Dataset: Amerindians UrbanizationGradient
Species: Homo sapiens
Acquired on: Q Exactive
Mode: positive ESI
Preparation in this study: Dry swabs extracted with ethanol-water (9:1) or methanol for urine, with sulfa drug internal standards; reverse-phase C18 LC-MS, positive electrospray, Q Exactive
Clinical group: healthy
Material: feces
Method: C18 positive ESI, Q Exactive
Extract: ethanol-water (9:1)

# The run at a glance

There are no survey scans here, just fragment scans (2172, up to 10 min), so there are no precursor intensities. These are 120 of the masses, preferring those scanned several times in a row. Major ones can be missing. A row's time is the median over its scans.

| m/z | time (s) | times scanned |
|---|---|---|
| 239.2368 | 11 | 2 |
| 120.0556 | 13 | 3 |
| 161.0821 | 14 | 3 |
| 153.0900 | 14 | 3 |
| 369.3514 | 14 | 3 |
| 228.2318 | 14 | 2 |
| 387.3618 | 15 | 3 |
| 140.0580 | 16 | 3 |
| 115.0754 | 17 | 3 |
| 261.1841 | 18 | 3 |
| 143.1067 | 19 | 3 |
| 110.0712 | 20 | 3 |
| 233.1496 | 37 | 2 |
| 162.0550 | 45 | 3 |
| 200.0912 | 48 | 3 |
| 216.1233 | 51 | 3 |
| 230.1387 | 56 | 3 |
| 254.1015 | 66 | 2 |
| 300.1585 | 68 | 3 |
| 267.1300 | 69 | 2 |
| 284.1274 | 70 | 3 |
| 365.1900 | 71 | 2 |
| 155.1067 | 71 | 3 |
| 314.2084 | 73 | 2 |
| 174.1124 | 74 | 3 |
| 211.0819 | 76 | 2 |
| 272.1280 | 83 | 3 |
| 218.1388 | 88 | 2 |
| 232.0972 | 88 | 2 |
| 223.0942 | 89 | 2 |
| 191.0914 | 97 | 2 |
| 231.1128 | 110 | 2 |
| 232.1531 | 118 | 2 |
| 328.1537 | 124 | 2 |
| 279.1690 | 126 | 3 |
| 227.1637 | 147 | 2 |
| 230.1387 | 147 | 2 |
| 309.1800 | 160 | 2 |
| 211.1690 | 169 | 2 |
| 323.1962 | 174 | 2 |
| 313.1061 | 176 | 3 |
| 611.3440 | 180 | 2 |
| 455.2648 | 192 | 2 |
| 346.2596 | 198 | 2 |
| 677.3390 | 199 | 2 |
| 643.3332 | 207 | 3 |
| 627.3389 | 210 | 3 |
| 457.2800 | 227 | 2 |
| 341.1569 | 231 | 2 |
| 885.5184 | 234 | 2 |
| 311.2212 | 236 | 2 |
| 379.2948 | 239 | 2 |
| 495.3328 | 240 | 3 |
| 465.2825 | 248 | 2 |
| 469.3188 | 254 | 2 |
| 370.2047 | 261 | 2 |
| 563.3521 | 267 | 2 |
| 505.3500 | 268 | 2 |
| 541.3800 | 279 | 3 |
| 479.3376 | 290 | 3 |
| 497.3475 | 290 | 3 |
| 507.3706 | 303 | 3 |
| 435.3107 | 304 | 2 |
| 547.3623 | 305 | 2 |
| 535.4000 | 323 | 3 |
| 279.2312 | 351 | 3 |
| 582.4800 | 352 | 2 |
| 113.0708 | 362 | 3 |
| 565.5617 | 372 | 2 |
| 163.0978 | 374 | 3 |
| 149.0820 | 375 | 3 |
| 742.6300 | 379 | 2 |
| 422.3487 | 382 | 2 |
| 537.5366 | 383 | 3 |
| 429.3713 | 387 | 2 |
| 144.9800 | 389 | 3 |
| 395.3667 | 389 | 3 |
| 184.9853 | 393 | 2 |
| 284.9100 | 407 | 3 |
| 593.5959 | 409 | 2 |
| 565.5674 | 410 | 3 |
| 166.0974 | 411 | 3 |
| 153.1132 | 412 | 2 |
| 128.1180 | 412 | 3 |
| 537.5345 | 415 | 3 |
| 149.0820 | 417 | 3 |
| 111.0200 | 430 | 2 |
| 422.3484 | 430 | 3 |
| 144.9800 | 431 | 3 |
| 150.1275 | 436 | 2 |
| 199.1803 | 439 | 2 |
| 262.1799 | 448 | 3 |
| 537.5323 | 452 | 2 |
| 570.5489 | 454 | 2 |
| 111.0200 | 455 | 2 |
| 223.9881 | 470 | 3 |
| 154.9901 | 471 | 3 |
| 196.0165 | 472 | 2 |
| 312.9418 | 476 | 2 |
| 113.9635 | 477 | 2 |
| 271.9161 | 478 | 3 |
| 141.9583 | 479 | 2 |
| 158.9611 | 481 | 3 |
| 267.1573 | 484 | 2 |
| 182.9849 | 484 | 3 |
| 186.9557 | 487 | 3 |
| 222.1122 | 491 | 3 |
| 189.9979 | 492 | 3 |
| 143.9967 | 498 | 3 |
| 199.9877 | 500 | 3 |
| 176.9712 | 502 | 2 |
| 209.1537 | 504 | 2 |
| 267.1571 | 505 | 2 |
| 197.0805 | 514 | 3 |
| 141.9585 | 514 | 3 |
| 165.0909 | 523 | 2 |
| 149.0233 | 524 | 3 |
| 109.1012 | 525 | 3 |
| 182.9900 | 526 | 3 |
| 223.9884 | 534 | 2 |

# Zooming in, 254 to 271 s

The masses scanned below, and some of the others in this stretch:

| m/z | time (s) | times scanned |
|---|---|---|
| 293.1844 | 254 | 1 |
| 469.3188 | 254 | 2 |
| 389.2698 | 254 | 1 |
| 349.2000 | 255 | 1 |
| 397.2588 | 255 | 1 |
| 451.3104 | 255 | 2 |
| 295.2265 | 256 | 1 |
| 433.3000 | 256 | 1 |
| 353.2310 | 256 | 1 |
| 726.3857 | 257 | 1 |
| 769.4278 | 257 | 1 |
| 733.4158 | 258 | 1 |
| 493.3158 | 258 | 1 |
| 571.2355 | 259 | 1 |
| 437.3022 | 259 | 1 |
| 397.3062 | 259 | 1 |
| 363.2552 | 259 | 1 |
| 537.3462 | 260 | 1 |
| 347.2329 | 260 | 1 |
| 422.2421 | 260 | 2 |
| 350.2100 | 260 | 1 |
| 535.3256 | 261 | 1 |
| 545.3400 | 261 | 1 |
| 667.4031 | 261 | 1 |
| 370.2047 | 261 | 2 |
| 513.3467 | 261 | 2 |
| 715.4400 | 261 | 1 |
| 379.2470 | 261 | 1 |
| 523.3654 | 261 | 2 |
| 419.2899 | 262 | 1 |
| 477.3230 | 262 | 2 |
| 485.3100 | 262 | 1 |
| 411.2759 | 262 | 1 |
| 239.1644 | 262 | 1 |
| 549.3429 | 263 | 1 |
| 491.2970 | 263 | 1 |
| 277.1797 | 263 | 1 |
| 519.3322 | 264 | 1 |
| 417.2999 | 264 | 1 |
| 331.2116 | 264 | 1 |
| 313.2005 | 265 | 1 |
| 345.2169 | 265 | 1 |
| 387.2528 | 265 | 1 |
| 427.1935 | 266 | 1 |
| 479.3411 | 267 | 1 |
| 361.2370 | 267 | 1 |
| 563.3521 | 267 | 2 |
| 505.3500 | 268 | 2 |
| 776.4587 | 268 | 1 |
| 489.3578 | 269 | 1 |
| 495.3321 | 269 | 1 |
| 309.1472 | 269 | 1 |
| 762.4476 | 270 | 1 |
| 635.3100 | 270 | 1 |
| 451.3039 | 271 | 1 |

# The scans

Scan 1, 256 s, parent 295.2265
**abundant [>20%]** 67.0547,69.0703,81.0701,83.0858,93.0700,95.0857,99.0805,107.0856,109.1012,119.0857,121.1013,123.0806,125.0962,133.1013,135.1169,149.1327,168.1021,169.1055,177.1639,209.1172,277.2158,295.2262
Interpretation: The ion is C18H31O3+.
Annotated peaks: m/z 67.0547 C5H7+; m/z 69.0703 C5H9+; m/z 81.0701 C6H9+; m/z 83.0858 C6H11+; m/z 93.0700 C7H9+; m/z 95.0857 C7H11+; m/z 99.0805 C6H11O+; m/z 107.0856 C8H11+; m/z 109.1012 C8H13+; m/z 119.0857 C9H11+; m/z 121.1013 C9H13+; m/z 123.0806 C8H11O+; m/z 125.0962 C8H13O+; m/z 133.1013 C10H13+; m/z 135.1169 C10H15+; m/z 149.1327 C11H17+; m/z 177.1639 C13H21+; m/z 209.1172 C12H17O3+; m/z 277.2158 C18H29O2+; m/z 295.2262 C18H31O3+ precursor

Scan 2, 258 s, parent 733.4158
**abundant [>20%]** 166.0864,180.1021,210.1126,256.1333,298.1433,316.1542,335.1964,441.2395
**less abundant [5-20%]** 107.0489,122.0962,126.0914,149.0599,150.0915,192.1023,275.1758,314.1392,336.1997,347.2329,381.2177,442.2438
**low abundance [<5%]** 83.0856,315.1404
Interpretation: By mass alone: 150.0915 C9H12NO+, 126.0914 C7H12NO+, 122.0962 C8H12N+.

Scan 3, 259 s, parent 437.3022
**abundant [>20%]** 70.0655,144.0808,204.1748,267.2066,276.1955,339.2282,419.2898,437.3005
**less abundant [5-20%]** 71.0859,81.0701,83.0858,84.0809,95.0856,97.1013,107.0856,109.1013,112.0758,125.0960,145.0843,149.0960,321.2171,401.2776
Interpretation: Best ion formula, uncertain: C24H41N2O5+.
Annotated peaks: m/z 70.0655 C4H8N+; m/z 71.0859 C5H11+; m/z 81.0701 C6H9+; m/z 83.0858 C6H11+; m/z 84.0809 C5H10N+; m/z 95.0856 C7H11+; m/z 97.1013 C7H13+; m/z 107.0856 C8H11+; m/z 109.1013 C8H13+; m/z 112.0758 C6H10NO+; m/z 125.0960 C8H13O+; m/z 144.0808 C10H10N+; m/z 149.0960 C10H13O+; m/z 204.1748 C14H22N+; m/z 267.2066 C15H27N2O2+; m/z 276.1955 C17H26NO2+; m/z 321.2171 C18H29N2O3+; m/z 339.2282 C18H31N2O4+; m/z 419.2898 C24H39N2O4+; m/z 437.3005 C24H41N2O5+ precursor

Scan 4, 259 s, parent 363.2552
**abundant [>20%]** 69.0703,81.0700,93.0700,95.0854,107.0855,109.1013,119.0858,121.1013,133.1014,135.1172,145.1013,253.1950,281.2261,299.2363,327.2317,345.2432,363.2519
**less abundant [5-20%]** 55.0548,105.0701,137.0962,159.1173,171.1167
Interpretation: Best ion formula, uncertain: C22H35O4+.
Annotated peaks: m/z 55.0548 C4H7+; m/z 69.0703 C5H9+; m/z 81.0700 C6H9+; m/z 93.0700 C7H9+; m/z 95.0854 C7H11+; m/z 105.0701 C8H9+; m/z 107.0855 C8H11+; m/z 109.1013 C8H13+; m/z 119.0858 C9H11+; m/z 121.1013 C9H13+; m/z 133.1014 C10H13+; m/z 135.1172 C10H15+; m/z 137.0962 C9H13O+; m/z 145.1013 C11H13+; m/z 159.1173 C12H15+; m/z 171.1167 C13H15+; m/z 253.1950 C19H25+; m/z 281.2261 C21H29+; m/z 299.2363 C21H31O+; m/z 327.2317 C22H31O2+; m/z 345.2432 C22H33O3+; m/z 363.2519 C22H35O4+ precursor

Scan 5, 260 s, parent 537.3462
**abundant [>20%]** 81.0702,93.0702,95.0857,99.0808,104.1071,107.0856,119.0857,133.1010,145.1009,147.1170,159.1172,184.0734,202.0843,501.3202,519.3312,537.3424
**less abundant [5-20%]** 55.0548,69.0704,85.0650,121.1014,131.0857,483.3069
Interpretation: By mass alone: 159.1172 C12H15+, 147.1170 C11H15+, 145.1009 C11H13+, 133.1010 C10H13+, 131.0857 C10H11+, 121.1014 C9H13+, 119.0857 C9H11+, 107.0856 C8H11+, 104.1071 C5H14NO+, 99.0808 C6H11O+, 95.0857 C7H11+, 93.0702 C7H9+, 85.0650 C5H9O+, 81.0702 C6H9+, 69.0704 C5H9+, 55.0548 C4H7+. Formula candidates: C28H49N4O4S+, score 0.08.

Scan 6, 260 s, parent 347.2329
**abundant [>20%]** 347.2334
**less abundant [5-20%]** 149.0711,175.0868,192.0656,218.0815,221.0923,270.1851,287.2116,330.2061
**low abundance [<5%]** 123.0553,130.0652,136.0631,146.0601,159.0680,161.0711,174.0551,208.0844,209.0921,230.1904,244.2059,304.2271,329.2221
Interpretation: C20H31N2O3+; most likely C20H30N2O3 as [M+H]+. No structure assigned.
Annotated peaks: m/z 123.0553 C6H7N2O+; m/z 130.0652 C9H8N+; m/z 136.0631 C7H8N2O+•; m/z 146.0601 C9H8NO+; m/z 149.0711 C8H9N2O+; m/z 159.0680 C10H9NO+•; m/z 161.0711 C9H9N2O+; m/z 174.0551 C10H8NO2+; m/z 175.0868 C10H11N2O+; m/z 192.0656 C10H10NO3+; m/z 208.0844 C10H12N2O3+•; m/z 209.0921 C10H13N2O3+; m/z 218.0815 C12H12NO3+; m/z 221.0923 C11H13N2O3+; m/z 230.1904 C16H24N+; m/z 244.2059 C17H26N+; m/z 270.1851 C18H24NO+; m/z 287.2116 C18H27N2O+; m/z 304.2271 C19H30NO2+; m/z 329.2221 C20H29N2O2+; m/z 330.2061 C20H28NO3+; m/z 347.2334 C20H31N2O3+ precursor

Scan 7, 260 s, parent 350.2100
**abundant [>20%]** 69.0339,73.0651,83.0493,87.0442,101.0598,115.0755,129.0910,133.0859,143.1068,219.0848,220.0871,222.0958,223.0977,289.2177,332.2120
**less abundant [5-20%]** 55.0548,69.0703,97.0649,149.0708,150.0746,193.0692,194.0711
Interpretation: By mass alone: 143.1068 C8H15O2+, 133.0859 C6H13O3+, 129.0910 C7H13O2+, 115.0755 C6H11O2+, 101.0598 C5H9O2+, 97.0649 C6H9O+, 87.0442 C4H7O2+, 83.0493 C5H7O+, 73.0651 C4H9O+, 69.0703 C5H9+, 69.0339 C4H5O+, 55.0548 C4H7+. Formula candidates: C15H32N3O4S+, score 0.25.

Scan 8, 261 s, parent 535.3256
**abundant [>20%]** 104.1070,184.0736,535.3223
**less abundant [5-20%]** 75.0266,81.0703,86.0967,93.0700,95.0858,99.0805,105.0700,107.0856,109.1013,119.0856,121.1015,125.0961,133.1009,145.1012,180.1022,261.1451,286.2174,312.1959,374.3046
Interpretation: By mass alone: 145.1012 C11H13+, 133.1009 C10H13+, 125.0961 C8H13O+, 121.1015 C9H13+, 119.0856 C9H11+, 109.1013 C8H13+, 107.0856 C8H11+, 105.0700 C8H9+, 104.1070 C5H14NO+, 99.0805 C6H11O+, 95.0858 C7H11+, 93.0700 C7H9+, 86.0967 C5H12N+, 81.0703 C6H9+.

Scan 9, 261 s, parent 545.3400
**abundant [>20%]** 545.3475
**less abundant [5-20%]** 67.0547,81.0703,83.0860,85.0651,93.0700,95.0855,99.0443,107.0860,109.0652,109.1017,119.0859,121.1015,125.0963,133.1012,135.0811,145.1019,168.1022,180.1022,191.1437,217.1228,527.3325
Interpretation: By mass alone: 145.1019 C11H13+, 135.0811 C9H11O+, 133.1012 C10H13+, 125.0963 C8H13O+, 121.1015 C9H13+, 119.0859 C9H11+, 109.1017 C8H13+, 109.0652 C7H9O+, 107.0860 C8H11+, 99.0443 C5H7O2+, 95.0855 C7H11+, 93.0700 C7H9+, 85.0651 C5H9O+, 83.0860 C6H11+, 81.0703 C6H9+, 67.0547 C5H7+. Formula candidates: C31H49N2O4S+, score 0.43.

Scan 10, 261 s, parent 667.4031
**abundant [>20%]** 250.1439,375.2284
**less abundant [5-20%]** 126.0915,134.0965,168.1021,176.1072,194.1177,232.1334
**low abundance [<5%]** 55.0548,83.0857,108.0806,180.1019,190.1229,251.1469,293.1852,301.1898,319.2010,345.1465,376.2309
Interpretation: By mass alone: 134.0965 C9H12N+, 126.0915 C7H12NO+.

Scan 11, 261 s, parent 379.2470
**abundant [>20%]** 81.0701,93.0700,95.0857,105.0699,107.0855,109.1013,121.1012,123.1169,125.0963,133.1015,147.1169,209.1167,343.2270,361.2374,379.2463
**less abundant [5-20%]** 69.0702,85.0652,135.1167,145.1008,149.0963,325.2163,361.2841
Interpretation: C22H35O5+; most likely C22H34O5 as [M+H]+. No structure assigned.
Annotated peaks: m/z 69.0702 C5H9+; m/z 81.0701 C6H9+; m/z 85.0652 C5H9O+; m/z 93.0700 C7H9+; m/z 95.0857 C7H11+; m/z 105.0699 C8H9+; m/z 107.0855 C8H11+; m/z 109.1013 C8H13+; m/z 121.1012 C9H13+; m/z 123.1169 C9H15+; m/z 125.0963 C8H13O+; m/z 133.1015 C10H13+; m/z 135.1167 C10H15+; m/z 145.1008 C11H13+; m/z 147.1169 C11H15+; m/z 149.0963 C10H13O+; m/z 209.1167 C12H17O3+; m/z 325.2163 C22H29O2+; m/z 343.2270 C22H31O3+; m/z 361.2374 C22H33O4+; m/z 379.2463 C22H35O5+ precursor

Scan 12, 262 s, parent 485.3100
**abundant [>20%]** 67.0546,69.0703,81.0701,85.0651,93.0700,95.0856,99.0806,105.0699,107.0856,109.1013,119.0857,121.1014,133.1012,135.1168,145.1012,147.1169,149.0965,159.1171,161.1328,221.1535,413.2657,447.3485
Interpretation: C26H45O8+; most likely C26H44O8 as [M+H]+. No structure assigned.
Annotated peaks: m/z 67.0546 C5H7+; m/z 69.0703 C5H9+; m/z 81.0701 C6H9+; m/z 85.0651 C5H9O+; m/z 93.0700 C7H9+; m/z 95.0856 C7H11+; m/z 99.0806 C6H11O+; m/z 105.0699 C8H9+; m/z 107.0856 C8H11+; m/z 109.1013 C8H13+; m/z 119.0857 C9H11+; m/z 121.1014 C9H13+; m/z 133.1012 C10H13+; m/z 135.1168 C10H15+; m/z 145.1012 C11H13+; m/z 147.1169 C11H15+; m/z 149.0965 C10H13O+; m/z 159.1171 C12H15+; m/z 161.1328 C12H17+; m/z 221.1535 C14H21O2+

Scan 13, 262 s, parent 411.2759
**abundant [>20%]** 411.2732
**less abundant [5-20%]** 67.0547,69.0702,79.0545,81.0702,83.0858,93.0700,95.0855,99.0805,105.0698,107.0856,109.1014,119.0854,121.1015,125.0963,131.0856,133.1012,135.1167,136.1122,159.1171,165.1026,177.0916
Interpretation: Best ion formula, uncertain: C23H39O6+. A better scan would help confirm this.
Annotated peaks: m/z 67.0547 C5H7+; m/z 69.0702 C5H9+; m/z 79.0545 C6H7+; m/z 81.0702 C6H9+; m/z 83.0858 C6H11+; m/z 93.0700 C7H9+; m/z 95.0855 C7H11+; m/z 99.0805 C6H11O+; m/z 105.0698 C8H9+; m/z 107.0856 C8H11+; m/z 109.1014 C8H13+; m/z 119.0854 C9H11+; m/z 121.1015 C9H13+; m/z 125.0963 C8H13O+; m/z 131.0856 C10H11+; m/z 133.1012 C10H13+; m/z 135.1167 C10H15+; m/z 159.1171 C12H15+; m/z 177.0916 C11H13O2+; m/z 411.2732 C23H39O6+ precursor

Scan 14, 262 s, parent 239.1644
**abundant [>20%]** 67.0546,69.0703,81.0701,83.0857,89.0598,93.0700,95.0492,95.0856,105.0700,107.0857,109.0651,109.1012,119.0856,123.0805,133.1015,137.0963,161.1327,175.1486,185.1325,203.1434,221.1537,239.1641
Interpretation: The ion is C14H23O3+.
Annotated peaks: m/z 67.0546 C5H7+; m/z 69.0703 C5H9+; m/z 81.0701 C6H9+; m/z 83.0857 C6H11+; m/z 93.0700 C7H9+; m/z 95.0492 C6H7O+; m/z 95.0856 C7H11+; m/z 105.0700 C8H9+; m/z 107.0857 C8H11+; m/z 109.0651 C7H9O+; m/z 109.1012 C8H13+; m/z 119.0856 C9H11+; m/z 123.0805 C8H11O+; m/z 133.1015 C10H13+; m/z 137.0963 C9H13O+; m/z 161.1327 C12H17+; m/z 175.1486 C13H19+; m/z 185.1325 C14H17+; m/z 203.1434 C14H19O+; m/z 221.1537 C14H21O2+; m/z 239.1641 C14H23O3+ precursor

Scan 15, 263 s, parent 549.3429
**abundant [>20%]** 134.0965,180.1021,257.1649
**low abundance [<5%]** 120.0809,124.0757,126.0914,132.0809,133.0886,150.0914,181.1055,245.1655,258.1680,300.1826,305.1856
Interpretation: By mass alone: 134.0965 C9H12N+. Formula candidates: C32H45N4O4+, score 0.14.

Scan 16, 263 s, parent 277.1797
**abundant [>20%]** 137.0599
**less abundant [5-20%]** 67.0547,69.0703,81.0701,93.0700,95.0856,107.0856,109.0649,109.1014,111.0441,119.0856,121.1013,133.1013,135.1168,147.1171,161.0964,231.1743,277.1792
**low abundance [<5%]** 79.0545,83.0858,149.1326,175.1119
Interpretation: The ion is C17H25O3+.
Annotated peaks: m/z 67.0547 C5H7+; m/z 69.0703 C5H9+; m/z 79.0545 C6H7+; m/z 81.0701 C6H9+; m/z 83.0858 C6H11+; m/z 93.0700 C7H9+; m/z 95.0856 C7H11+; m/z 107.0856 C8H11+; m/z 109.0649 C7H9O+; m/z 109.1014 C8H13+; m/z 111.0441 C6H7O2+; m/z 119.0856 C9H11+; m/z 121.1013 C9H13+; m/z 133.1013 C10H13+; m/z 135.1168 C10H15+; m/z 137.0599 C8H9O2+; m/z 147.1171 C11H15+; m/z 149.1326 C11H17+; m/z 161.0964 C11H13O+; m/z 175.1119 C12H15O+; m/z 231.1743 C16H23O+; m/z 277.1792 C17H25O3+ precursor

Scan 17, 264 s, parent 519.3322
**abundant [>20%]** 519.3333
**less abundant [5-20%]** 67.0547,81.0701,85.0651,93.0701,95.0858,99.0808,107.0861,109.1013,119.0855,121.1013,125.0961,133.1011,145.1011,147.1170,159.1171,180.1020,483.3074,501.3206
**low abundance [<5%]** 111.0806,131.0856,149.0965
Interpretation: Best ion formula, uncertain: C30H47O7+. A better scan would help confirm this.
Annotated peaks: m/z 67.0547 C5H7+; m/z 81.0701 C6H9+; m/z 85.0651 C5H9O+; m/z 93.0701 C7H9+; m/z 95.0858 C7H11+; m/z 99.0808 C6H11O+; m/z 107.0861 C8H11+; m/z 109.1013 C8H13+; m/z 111.0806 C7H11O+; m/z 119.0855 C9H11+; m/z 121.1013 C9H13+; m/z 125.0961 C8H13O+; m/z 131.0856 C10H11+; m/z 133.1011 C10H13+; m/z 145.1011 C11H13+; m/z 147.1170 C11H15+; m/z 149.0965 C10H13O+; m/z 159.1171 C12H15+; m/z 501.3206 C30H45O6+; m/z 519.3333 C30H47O7+ precursor
Candidates for C30H46O7 [M+H]+, with the chance of each: Cucurbitacin F, CC(C)(O)C=CC(=O)C(C)(O)C1C(O)CC2(C)C3CC=C4C(CC(O)C(O)C4(C)C)C3(C)C(=O)CC12C (30%); not listed (70%)

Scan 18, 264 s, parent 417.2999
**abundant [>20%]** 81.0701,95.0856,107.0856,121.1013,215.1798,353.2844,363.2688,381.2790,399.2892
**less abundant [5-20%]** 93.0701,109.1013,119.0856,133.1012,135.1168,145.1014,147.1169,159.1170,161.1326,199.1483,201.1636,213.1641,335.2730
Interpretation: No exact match. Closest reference: Deoxycholic acid, CC(CCC(=O)O)C1CCC2C3CCC4CC(O)CCC4(C)C3CC(O)C12C ([M+H-H2O]+ 375.2894), shifted by +42.0106 (+C2H2O). That gives C26H41O4+. The link is tentative.
Annotated peaks: m/z 81.0701 C6H9+; m/z 93.0701 C7H9+; m/z 95.0856 C7H11+; m/z 107.0856 C8H11+; m/z 109.1013 C8H13+; m/z 119.0856 C9H11+; m/z 121.1013 C9H13+; m/z 133.1012 C10H13+; m/z 135.1168 C10H15+; m/z 145.1014 C11H13+; m/z 147.1169 C11H15+; m/z 159.1170 C12H15+; m/z 161.1326 C12H17+; m/z 201.1636 C15H21+; m/z 215.1798 C16H23+; m/z 353.2844 C25H37O+; m/z 363.2688 C26H35O+; m/z 381.2790 C26H37O2+; m/z 399.2892 C26H39O3+

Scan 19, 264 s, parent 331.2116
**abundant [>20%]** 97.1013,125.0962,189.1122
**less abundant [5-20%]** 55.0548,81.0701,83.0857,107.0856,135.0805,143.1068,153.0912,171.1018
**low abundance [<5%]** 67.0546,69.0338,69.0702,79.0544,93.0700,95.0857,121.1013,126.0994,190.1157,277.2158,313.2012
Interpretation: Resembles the [M+H]+ spectrum of MG 9:1;O2 (m/z 263.1489); the precursor differs by +C5H8. Formula C17H30O6, [M+H]+. The scaffold is a hypothesis.
Annotated peaks: m/z 55.0548 C4H7+; m/z 67.0546 C5H7+; m/z 69.0338 C4H5O+; m/z 69.0702 C5H9+; m/z 79.0544 C6H7+; m/z 81.0701 C6H9+; m/z 83.0857 C6H11+; m/z 93.0700 C7H9+; m/z 95.0857 C7H11+; m/z 97.1013 C7H13+; m/z 107.0856 C8H11+; m/z 125.0962 C8H13O+; m/z 135.0805 C9H11O+; m/z 143.1068 C8H15O2+; m/z 153.0912 C9H13O2+; m/z 171.1018 C9H15O3+; m/z 189.1122 C9H17O4+; m/z 313.2012 C17H29O5+

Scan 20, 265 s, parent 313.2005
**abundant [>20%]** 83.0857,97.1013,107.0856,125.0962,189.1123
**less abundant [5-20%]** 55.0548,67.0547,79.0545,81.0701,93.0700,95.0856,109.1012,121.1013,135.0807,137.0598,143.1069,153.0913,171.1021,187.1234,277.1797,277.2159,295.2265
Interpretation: Comes out with scan 19, and the two masses fit one molecule, C17H30O6, as [M+H]+ there and [M+H-H2O]+ here. So this ion is probably C17H29O5+.
Annotated peaks: m/z 55.0548 C4H7+; m/z 67.0547 C5H7+; m/z 79.0545 C6H7+; m/z 81.0701 C6H9+; m/z 83.0857 C6H11+; m/z 93.0700 C7H9+; m/z 95.0856 C7H11+; m/z 97.1013 C7H13+; m/z 107.0856 C8H11+; m/z 109.1012 C8H13+; m/z 121.1013 C9H13+; m/z 125.0962 C8H13O+; m/z 135.0807 C9H11O+; m/z 137.0598 C8H9O2+; m/z 143.1069 C8H15O2+; m/z 153.0913 C9H13O2+; m/z 171.1021 C9H15O3+; m/z 189.1123 C9H17O4+; m/z 277.1797 C17H25O3+

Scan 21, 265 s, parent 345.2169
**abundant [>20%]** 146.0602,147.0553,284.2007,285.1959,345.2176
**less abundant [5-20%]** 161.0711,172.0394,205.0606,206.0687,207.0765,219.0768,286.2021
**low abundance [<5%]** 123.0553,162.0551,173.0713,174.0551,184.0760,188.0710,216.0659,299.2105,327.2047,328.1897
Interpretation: C20H29N2O3+; most likely C20H28N2O3 as [M+H]+. No structure assigned.
Annotated peaks: m/z 146.0602 C9H8NO+; m/z 147.0553 C8H7N2O+; m/z 161.0711 C9H9N2O+; m/z 162.0551 C9H8NO2+; m/z 172.0394 C10H6NO2+; m/z 205.0606 C10H9N2O3+; m/z 206.0687 C10H10N2O3+•; m/z 207.0765 C10H11N2O3+; m/z 216.0659 C12H10NO3+; m/z 219.0768 C11H11N2O3+; m/z 284.2007 C19H26NO+; m/z 285.1959 C18H25N2O+; m/z 345.2176 C20H29N2O3+ precursor

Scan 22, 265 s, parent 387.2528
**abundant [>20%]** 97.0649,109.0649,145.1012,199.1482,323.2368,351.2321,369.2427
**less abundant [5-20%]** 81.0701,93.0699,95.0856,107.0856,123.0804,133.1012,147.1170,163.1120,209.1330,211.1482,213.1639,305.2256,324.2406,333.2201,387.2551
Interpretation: C24H35O4+; most likely C24H34O4 as [M+H]+. No structure assigned.
Annotated peaks: m/z 81.0701 C6H9+; m/z 93.0699 C7H9+; m/z 95.0856 C7H11+; m/z 97.0649 C6H9O+; m/z 107.0856 C8H11+; m/z 109.0649 C7H9O+; m/z 123.0804 C8H11O+; m/z 133.1012 C10H13+; m/z 145.1012 C11H13+; m/z 147.1170 C11H15+; m/z 163.1120 C11H15O+; m/z 199.1482 C15H19+; m/z 209.1330 C16H17+; m/z 211.1482 C16H19+; m/z 213.1639 C16H21+; m/z 305.2256 C23H29+; m/z 323.2368 C23H31O+; m/z 333.2201 C24H29O+; m/z 351.2321 C24H31O2+; m/z 369.2427 C24H33O3+; m/z 387.2551 C24H35O4+ precursor
Candidates for C24H34O4 [M+H]+, with the chance of each: 3,12-Dioxochol-4-en-24-oic Acid, CC(CCC(=O)O)C1CCC2C3CCC4=CC(=O)CCC4(C)C3CC(=O)C12C (40%); CC12CCC(=O)C=C1CCC1C2CCC2(C)C1C1CCC1C2(O)CCC(=O)O (3%); not listed (57%)

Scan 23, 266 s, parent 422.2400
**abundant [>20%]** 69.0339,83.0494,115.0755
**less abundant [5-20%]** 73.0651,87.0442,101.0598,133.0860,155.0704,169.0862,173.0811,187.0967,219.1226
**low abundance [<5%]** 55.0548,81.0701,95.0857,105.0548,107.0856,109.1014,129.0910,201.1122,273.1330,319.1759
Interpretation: C19H36NO9+; most likely C19H32O9 as [M+NH4]+. No structure assigned. Likely class: Carboxylic acids and derivatives.
Annotated peaks: m/z 55.0548 C4H7+; m/z 69.0339 C4H5O+; m/z 73.0651 C4H9O+; m/z 83.0494 C5H7O+; m/z 87.0442 C4H7O2+; m/z 101.0598 C5H9O2+; m/z 115.0755 C6H11O2+; m/z 133.0860 C6H13O3+; m/z 155.0704 C8H11O3+; m/z 169.0862 C9H13O3+; m/z 173.0811 C8H13O4+; m/z 187.0967 C9H15O4+; m/z 219.1226 C10H19O5+

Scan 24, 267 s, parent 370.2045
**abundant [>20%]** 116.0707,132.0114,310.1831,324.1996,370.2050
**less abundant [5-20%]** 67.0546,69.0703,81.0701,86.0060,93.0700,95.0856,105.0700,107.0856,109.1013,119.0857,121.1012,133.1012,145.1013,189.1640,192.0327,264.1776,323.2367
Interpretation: C19H32NO4S+; most likely C19H31NO4S as [M+H]+. No structure assigned. Likely class: Carboxylic acids and derivatives.
Annotated peaks: m/z 67.0546 C5H7+; m/z 69.0703 C5H9+; m/z 81.0701 C6H9+; m/z 86.0060 C3H4NS+; m/z 93.0700 C7H9+; m/z 95.0856 C7H11+; m/z 105.0700 C8H9+; m/z 107.0856 C8H11+; m/z 109.1013 C8H13+; m/z 116.0707 C5H10NO2+; m/z 119.0857 C9H11+; m/z 121.1012 C9H13+; m/z 132.0114 C4H6NO2S+; m/z 133.1012 C10H13+; m/z 145.1013 C11H13+; m/z 189.1640 C14H21+; m/z 192.0327 C6H10NO4S+; m/z 264.1776 C16H26NS+; m/z 310.1831 C17H28NO2S+; m/z 324.1996 C18H30NO2S+; m/z 370.2050 C19H32NO4S+ precursor

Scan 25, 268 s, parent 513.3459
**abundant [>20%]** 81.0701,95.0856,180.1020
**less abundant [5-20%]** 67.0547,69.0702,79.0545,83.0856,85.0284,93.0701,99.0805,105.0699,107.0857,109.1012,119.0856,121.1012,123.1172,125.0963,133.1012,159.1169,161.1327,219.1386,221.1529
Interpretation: By mass alone: 161.1327 C12H17+, 159.1169 C12H15+, 133.1012 C10H13+, 125.0963 C8H13O+, 123.1172 C9H15+, 121.1012 C9H13+, 119.0856 C9H11+, 109.1012 C8H13+, 107.0857 C8H11+, 105.0699 C8H9+, 99.0805 C6H11O+, 95.0856 C7H11+, 93.0701 C7H9+, 85.0284 C4H5O2+, 83.0856 C6H11+, 81.0701 C6H9+, 79.0545 C6H7+, 69.0702 C5H9+, 67.0547 C5H7+.

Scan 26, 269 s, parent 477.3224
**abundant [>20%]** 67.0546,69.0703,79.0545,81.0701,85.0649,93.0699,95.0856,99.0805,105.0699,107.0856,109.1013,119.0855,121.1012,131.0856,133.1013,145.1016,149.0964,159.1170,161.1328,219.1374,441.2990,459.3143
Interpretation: The ion is C28H45O6+.
Annotated peaks: m/z 67.0546 C5H7+; m/z 69.0703 C5H9+; m/z 79.0545 C6H7+; m/z 81.0701 C6H9+; m/z 85.0649 C5H9O+; m/z 93.0699 C7H9+; m/z 95.0856 C7H11+; m/z 99.0805 C6H11O+; m/z 105.0699 C8H9+; m/z 107.0856 C8H11+; m/z 109.1013 C8H13+; m/z 119.0855 C9H11+; m/z 121.1012 C9H13+; m/z 131.0856 C10H11+; m/z 133.1013 C10H13+; m/z 145.1016 C11H13+; m/z 149.0964 C10H13O+; m/z 159.1170 C12H15+; m/z 161.1328 C12H17+; m/z 219.1374 C14H19O2+; m/z 441.2990 C28H41O4+

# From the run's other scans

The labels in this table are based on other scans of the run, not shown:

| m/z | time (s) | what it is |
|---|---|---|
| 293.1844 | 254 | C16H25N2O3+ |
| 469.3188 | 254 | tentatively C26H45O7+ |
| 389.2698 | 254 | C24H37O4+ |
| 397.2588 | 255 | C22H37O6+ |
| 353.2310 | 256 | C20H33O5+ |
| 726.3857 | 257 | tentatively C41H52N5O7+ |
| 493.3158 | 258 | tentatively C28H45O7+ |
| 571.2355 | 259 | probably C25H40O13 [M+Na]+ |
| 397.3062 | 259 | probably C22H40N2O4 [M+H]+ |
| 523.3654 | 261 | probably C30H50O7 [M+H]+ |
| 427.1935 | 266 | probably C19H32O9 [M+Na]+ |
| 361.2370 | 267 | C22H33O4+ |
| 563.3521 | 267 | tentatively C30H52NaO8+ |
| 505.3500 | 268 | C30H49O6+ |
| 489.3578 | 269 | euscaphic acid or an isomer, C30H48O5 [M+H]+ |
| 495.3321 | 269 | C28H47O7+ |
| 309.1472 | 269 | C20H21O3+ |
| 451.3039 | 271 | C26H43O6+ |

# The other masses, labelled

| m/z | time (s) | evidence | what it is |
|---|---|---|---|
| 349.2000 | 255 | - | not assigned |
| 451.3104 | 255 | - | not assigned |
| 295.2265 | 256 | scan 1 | C18H31O3+ |
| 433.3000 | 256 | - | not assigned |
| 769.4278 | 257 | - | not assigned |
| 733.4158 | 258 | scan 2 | not assigned |
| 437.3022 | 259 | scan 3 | tentatively C24H41N2O5+ |
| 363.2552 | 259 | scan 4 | tentatively C22H35O4+ |
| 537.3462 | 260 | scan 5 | not assigned |
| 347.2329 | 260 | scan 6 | probably C20H30N2O3 [M+H]+ |
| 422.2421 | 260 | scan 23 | probably C19H32O9 [M+NH4]+ |
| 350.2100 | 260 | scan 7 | not assigned |
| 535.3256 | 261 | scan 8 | not assigned |
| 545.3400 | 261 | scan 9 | not assigned |
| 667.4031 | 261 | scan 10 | not assigned |
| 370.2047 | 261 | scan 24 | probably C19H31NO4S [M+H]+ |
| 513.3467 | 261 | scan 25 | not assigned |
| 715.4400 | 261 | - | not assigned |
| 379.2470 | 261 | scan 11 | probably C22H34O5 [M+H]+ |
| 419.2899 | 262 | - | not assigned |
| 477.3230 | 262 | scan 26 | C28H45O6+ |
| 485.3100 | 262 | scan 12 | probably C26H44O8 [M+H]+ |
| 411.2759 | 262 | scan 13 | tentatively C23H39O6+ |
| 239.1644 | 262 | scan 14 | C14H23O3+ |
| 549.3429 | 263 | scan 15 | not assigned |
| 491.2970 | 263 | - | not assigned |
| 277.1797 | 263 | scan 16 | C17H25O3+ |
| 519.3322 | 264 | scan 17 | tentatively C30H47O7+ |
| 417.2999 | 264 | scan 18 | C26H41O4+ |
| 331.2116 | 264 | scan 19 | probably C17H30O6 [M+H]+ |
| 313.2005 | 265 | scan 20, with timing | probably [M+H-H2O]+ of the molecule that gives 331.2116 (C17H30O6) |
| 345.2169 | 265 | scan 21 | probably C20H28N2O3 [M+H]+ |
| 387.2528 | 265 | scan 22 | probably C24H34O4 [M+H]+ |
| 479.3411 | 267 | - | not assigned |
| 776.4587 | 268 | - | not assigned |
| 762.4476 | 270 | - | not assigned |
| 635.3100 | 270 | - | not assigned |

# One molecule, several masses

- At 264 s, 2 masses probably come from one molecule, C17H30O6: 331.2116 [M+H]+ and 313.2005 [M+H-H2O]+.